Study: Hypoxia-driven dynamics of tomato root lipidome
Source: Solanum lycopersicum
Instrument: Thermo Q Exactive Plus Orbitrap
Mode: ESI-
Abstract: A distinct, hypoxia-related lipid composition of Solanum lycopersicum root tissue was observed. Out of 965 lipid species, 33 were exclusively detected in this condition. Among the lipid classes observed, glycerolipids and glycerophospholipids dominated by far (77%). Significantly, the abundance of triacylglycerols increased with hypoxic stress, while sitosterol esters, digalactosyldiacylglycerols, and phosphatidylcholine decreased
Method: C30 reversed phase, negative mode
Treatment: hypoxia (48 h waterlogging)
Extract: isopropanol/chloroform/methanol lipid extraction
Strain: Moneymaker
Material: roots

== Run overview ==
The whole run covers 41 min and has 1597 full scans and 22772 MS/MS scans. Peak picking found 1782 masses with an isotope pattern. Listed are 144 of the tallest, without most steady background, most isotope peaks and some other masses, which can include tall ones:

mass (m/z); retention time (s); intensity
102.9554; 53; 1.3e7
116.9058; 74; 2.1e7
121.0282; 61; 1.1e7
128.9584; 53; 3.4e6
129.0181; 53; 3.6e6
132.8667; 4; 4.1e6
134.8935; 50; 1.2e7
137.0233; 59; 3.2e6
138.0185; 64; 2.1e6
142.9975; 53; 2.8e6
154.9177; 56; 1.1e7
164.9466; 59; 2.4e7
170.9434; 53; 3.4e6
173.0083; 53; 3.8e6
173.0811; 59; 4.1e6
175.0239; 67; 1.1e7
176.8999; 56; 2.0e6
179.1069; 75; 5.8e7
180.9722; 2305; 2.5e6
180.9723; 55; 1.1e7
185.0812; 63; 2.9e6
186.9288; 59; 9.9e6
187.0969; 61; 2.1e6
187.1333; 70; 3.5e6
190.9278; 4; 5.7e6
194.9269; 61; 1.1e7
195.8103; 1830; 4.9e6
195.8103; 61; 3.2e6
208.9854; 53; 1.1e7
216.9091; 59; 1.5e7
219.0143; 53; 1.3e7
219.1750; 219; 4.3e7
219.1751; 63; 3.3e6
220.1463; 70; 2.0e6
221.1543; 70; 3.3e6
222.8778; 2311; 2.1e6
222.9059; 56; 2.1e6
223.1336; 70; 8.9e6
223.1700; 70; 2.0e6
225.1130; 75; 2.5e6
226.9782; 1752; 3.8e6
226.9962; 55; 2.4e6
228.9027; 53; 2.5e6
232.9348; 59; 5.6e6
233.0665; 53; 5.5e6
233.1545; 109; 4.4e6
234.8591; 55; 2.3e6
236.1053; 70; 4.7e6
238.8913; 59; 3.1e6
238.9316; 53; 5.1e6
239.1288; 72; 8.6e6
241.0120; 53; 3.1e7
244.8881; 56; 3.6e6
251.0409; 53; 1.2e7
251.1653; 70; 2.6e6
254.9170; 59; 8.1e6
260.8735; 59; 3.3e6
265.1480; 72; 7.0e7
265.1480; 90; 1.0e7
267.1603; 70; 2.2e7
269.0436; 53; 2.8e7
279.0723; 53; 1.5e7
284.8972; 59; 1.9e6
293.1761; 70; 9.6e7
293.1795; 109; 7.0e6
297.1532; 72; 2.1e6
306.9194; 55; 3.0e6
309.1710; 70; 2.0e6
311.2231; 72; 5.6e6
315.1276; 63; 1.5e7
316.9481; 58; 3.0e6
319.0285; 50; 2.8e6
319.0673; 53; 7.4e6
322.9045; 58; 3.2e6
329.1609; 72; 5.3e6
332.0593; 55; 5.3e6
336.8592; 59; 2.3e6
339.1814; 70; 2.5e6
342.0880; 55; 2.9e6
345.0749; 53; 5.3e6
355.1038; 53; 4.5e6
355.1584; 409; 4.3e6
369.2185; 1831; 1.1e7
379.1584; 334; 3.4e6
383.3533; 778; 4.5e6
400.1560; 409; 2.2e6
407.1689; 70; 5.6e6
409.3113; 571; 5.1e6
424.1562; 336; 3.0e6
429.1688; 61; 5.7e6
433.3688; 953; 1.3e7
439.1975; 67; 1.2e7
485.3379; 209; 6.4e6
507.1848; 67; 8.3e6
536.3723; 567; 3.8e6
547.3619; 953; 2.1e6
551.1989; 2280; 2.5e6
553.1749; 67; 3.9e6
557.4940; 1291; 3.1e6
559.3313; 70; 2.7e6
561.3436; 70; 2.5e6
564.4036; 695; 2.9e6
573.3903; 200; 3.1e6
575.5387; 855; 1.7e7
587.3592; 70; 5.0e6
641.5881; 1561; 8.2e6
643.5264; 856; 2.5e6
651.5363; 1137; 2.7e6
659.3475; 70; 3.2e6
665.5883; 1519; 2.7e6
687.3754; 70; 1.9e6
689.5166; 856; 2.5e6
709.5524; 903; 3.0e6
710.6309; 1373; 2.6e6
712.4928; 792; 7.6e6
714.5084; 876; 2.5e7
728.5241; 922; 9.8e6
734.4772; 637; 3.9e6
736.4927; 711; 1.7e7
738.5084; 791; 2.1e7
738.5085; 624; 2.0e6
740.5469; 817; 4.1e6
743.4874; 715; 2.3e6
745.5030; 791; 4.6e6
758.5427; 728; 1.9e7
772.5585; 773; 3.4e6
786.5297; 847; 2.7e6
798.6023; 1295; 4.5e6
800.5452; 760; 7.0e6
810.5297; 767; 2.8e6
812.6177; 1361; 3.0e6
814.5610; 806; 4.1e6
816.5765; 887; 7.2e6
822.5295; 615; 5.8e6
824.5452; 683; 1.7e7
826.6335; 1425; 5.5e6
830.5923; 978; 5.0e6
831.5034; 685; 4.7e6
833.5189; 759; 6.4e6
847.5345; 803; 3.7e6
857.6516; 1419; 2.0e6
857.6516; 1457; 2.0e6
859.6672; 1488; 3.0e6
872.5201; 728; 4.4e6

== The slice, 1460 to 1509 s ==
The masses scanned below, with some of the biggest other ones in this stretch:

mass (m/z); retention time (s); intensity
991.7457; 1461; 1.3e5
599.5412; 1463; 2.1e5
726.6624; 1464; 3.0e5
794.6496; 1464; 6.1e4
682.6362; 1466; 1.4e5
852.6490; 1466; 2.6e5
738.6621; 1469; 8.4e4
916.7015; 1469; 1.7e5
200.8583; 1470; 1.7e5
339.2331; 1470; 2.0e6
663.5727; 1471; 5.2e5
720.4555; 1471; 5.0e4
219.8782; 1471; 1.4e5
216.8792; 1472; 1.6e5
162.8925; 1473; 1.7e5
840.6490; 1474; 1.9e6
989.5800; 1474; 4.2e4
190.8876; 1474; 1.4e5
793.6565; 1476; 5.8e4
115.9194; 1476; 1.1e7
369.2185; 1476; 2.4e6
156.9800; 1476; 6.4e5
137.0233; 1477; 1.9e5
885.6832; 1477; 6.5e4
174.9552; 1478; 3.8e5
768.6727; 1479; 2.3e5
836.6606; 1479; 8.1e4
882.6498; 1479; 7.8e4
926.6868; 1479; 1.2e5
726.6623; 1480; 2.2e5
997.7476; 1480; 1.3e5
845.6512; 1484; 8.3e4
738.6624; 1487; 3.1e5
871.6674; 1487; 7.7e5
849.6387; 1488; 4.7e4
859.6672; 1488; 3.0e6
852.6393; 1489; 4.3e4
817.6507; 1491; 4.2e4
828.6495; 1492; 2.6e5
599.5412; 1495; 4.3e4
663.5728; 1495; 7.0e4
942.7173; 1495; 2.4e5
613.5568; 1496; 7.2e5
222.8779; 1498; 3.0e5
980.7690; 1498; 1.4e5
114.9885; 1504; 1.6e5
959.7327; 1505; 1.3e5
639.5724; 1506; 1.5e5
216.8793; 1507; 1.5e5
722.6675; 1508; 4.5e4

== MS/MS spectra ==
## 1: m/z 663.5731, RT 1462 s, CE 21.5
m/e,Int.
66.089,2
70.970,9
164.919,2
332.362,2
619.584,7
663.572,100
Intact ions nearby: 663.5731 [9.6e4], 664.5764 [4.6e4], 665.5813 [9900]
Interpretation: Reads as inorganic or metal-containing ion.

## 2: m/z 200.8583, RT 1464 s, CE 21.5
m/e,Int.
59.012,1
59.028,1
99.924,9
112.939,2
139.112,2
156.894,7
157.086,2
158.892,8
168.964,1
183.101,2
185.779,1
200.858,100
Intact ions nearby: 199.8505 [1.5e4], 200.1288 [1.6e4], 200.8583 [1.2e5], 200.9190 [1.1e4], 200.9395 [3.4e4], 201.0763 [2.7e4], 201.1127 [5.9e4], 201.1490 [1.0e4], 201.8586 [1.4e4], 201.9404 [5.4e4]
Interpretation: Reads as inorganic or metal-containing ion. The spectrum may be mixed.

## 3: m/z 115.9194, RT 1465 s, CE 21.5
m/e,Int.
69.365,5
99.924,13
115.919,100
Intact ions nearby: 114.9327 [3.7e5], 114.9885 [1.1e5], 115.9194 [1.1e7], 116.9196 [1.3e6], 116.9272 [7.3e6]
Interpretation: Reads as inorganic or metal-containing ion. A better scan would help confirm this.

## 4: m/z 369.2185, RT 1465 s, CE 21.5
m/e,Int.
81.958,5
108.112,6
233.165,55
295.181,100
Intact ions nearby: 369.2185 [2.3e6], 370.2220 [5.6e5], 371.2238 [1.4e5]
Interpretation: Assigned product ions: 295.181 C19H23N2O-, 233.165 C14H21N2O-. Ion formula probably C22H29N2O3-.

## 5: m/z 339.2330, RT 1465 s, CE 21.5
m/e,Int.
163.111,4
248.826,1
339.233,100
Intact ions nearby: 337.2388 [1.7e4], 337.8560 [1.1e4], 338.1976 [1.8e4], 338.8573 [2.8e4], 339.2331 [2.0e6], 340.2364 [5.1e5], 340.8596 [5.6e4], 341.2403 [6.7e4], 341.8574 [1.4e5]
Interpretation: [M-H]- of C23H32O2, probably 2,2`-Methylenebis(6-tert-butyl-p-cresol), Cc1cc(Cc2cc(C)cc(C(C)(C)C)c2O)c(O)c(C(C)(C)C)c1.

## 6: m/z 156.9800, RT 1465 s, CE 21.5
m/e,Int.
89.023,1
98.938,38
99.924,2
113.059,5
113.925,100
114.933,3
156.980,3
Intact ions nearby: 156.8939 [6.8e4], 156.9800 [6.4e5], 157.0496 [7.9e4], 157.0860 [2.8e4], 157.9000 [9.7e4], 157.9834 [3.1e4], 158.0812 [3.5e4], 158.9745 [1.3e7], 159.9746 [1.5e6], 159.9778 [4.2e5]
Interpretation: Reads as inorganic or metal-containing ion.

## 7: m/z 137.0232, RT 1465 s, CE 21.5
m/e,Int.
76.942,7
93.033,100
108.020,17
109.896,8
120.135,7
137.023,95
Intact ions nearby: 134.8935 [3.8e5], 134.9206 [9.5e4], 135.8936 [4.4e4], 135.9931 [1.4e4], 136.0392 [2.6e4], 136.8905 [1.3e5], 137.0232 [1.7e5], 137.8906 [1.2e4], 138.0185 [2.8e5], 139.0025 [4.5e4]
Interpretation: Reads as inorganic or metal-containing ion. A better scan would help confirm this.

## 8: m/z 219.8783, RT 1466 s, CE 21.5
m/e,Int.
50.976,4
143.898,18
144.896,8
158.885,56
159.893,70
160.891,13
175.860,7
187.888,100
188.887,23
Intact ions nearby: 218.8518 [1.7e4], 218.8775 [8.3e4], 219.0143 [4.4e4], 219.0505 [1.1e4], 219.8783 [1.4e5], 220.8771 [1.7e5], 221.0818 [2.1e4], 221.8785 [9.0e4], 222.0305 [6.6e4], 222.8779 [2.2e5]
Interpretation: Reads as inorganic or metal-containing ion.

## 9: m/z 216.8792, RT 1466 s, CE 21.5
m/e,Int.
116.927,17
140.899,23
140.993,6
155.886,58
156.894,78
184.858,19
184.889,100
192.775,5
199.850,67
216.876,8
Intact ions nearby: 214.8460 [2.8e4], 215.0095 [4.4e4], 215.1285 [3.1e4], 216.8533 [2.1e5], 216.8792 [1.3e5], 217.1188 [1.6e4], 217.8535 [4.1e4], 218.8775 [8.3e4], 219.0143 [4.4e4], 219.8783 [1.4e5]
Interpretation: Reads as inorganic or metal-containing ion. The spectrum may be mixed.

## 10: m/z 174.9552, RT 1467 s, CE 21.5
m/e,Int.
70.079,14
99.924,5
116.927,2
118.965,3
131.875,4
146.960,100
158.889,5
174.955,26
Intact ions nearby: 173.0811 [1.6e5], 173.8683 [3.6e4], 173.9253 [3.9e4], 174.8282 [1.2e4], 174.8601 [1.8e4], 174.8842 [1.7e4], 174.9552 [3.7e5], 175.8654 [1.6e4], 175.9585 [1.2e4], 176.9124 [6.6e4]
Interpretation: Precursor loses CO to 146.960. Ion formula probably C4ClN2O4-.
Structure candidates for C4HClN2O4 [M-H]-, most likely first: 1-chloro-1,3-diazinane-2,4,5,6-tetrone, O=C1NC(=O)N(Cl)C(=O)C1=O: 0.14; O=C1NC(=O)C(=O)N(Cl)C1=O (in silico): 0.09; none of these: 0.77

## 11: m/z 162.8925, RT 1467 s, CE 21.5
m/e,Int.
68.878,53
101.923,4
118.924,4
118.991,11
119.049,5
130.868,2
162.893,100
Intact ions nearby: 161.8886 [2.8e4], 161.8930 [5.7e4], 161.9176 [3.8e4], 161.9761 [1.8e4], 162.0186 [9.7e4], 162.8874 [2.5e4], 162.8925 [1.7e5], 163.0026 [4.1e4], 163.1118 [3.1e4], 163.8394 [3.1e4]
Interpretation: Reads as inorganic or metal-containing ion. A better scan would help confirm this.

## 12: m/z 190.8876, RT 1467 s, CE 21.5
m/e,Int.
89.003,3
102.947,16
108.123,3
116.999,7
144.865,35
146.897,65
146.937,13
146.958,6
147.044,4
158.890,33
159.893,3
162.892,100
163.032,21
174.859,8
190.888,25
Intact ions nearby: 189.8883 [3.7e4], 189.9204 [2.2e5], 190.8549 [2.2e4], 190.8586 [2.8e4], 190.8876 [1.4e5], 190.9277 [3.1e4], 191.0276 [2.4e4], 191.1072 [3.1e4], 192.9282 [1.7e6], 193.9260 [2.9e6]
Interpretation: Reads as inorganic or metal-containing ion. The spectrum may be mixed.

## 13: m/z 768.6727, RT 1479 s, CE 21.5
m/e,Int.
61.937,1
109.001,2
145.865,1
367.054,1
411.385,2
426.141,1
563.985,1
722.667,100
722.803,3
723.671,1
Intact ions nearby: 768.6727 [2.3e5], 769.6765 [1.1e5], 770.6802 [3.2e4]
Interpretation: The ion is C46H90NO7-. Class: Sphingolipids.

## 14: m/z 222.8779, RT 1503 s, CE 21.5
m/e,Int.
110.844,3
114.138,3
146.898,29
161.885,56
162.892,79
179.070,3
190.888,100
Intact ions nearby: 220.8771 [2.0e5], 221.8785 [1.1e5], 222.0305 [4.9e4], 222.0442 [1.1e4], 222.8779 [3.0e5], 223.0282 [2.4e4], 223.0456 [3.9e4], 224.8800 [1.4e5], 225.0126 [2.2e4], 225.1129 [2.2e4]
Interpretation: Reads as inorganic or metal-containing ion.

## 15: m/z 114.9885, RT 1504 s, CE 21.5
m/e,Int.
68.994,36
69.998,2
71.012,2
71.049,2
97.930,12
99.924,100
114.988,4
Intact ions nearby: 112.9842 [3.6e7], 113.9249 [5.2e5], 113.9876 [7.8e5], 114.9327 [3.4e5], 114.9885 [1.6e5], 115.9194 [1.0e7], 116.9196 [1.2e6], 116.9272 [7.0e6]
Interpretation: Reads as inorganic or metal-containing ion. A better scan would help confirm this. The spectrum may be mixed.

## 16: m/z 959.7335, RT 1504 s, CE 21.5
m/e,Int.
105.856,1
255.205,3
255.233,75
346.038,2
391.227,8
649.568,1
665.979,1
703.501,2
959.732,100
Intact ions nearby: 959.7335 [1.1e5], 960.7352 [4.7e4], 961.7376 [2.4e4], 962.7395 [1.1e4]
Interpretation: Likely CCCCCCCCCCCCCCCC(=O)OCC(COP(=O)(O)OCC(CO)OC(=O)CCCCCCCCCCCCCCC)OC(=O)CCCCCCCCCCCCCCC or a close isomer (C54H105O11P, [M-H]-). Class: Glycerophospholipids.

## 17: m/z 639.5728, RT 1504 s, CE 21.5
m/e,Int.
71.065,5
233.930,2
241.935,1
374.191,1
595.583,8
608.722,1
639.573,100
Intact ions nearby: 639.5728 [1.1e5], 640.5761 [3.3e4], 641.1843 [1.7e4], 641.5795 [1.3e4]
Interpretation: Reads as inorganic or metal-containing ion.

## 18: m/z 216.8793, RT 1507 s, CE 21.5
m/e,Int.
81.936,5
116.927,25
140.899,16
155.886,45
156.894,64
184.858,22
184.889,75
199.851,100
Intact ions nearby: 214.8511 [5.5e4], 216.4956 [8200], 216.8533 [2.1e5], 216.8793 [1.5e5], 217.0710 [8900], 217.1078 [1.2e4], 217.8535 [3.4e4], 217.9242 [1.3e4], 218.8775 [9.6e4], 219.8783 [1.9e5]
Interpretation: Reads as inorganic or metal-containing ion. The spectrum may be mixed.

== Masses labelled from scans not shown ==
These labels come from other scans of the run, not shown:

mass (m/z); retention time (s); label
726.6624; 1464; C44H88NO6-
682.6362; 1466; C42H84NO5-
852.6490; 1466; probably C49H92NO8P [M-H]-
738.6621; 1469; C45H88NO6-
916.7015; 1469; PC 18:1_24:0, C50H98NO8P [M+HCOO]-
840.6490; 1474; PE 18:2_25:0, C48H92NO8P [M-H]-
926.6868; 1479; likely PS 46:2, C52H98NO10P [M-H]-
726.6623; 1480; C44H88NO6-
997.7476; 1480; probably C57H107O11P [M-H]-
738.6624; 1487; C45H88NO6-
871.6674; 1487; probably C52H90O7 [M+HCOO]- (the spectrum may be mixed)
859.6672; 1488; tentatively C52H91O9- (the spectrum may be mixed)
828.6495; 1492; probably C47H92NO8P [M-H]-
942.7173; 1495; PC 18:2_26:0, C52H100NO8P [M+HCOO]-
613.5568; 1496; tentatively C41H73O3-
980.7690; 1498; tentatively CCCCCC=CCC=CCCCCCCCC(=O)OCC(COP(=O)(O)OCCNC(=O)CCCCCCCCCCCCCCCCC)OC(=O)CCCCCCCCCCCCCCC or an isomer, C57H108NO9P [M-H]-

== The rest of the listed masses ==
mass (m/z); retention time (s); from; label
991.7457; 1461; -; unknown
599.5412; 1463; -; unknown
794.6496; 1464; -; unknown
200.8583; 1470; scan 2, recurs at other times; probably an inorganic or metal-containing ion (perhaps background, or a peak's tail)
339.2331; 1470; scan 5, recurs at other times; likely 2,2`-Methylenebis(6-tert-butyl-p-cresol), C23H32O2 [M-H]-, usually a lab contaminant (perhaps background, or a peak's tail)
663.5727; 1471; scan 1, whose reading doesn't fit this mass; unknown
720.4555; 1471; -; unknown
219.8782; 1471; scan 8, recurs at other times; probably an inorganic or metal-containing ion (perhaps background, or a peak's tail)
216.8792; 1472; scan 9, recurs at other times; probably an inorganic or metal-containing ion (perhaps background, or a peak's tail)
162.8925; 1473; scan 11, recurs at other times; probably an inorganic or metal-containing ion (perhaps background, or a peak's tail)
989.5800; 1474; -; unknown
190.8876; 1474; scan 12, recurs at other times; probably an inorganic or metal-containing ion (perhaps background, or a peak's tail)
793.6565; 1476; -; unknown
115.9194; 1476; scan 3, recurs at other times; probably an inorganic or metal-containing ion (perhaps background, or a peak's tail)
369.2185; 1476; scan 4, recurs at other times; tentatively C22H29N2O3- (perhaps background, or a peak's tail)
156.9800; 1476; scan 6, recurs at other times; probably an inorganic or metal-containing ion (perhaps background, or a peak's tail)
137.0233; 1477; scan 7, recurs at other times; probably an inorganic or metal-containing ion (perhaps background, or a peak's tail)
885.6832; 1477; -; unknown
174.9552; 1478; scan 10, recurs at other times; tentatively C4ClN2O4- (perhaps background, or a peak's tail)
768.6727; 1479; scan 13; C46H90NO7-
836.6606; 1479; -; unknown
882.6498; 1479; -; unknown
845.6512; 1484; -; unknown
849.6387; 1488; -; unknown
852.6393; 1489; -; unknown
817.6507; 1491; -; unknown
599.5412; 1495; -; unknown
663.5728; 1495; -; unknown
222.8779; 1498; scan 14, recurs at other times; probably an inorganic or metal-containing ion (perhaps background, or a peak's tail)
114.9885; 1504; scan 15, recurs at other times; probably an inorganic or metal-containing ion (perhaps background, or a peak's tail)
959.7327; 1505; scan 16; likely CCCCCCCCCCCCCCCC(=O)OCC(COP(=O)(O)OCC(CO)OC(=O)CCCCCCCCCCCCCCC)OC(=O)CCCCCCCCCCCCCCC or an isomer, C54H105O11P [M-H]-
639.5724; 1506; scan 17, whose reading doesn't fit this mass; unknown
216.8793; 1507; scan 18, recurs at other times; probably an inorganic or metal-containing ion (perhaps background, or a peak's tail)
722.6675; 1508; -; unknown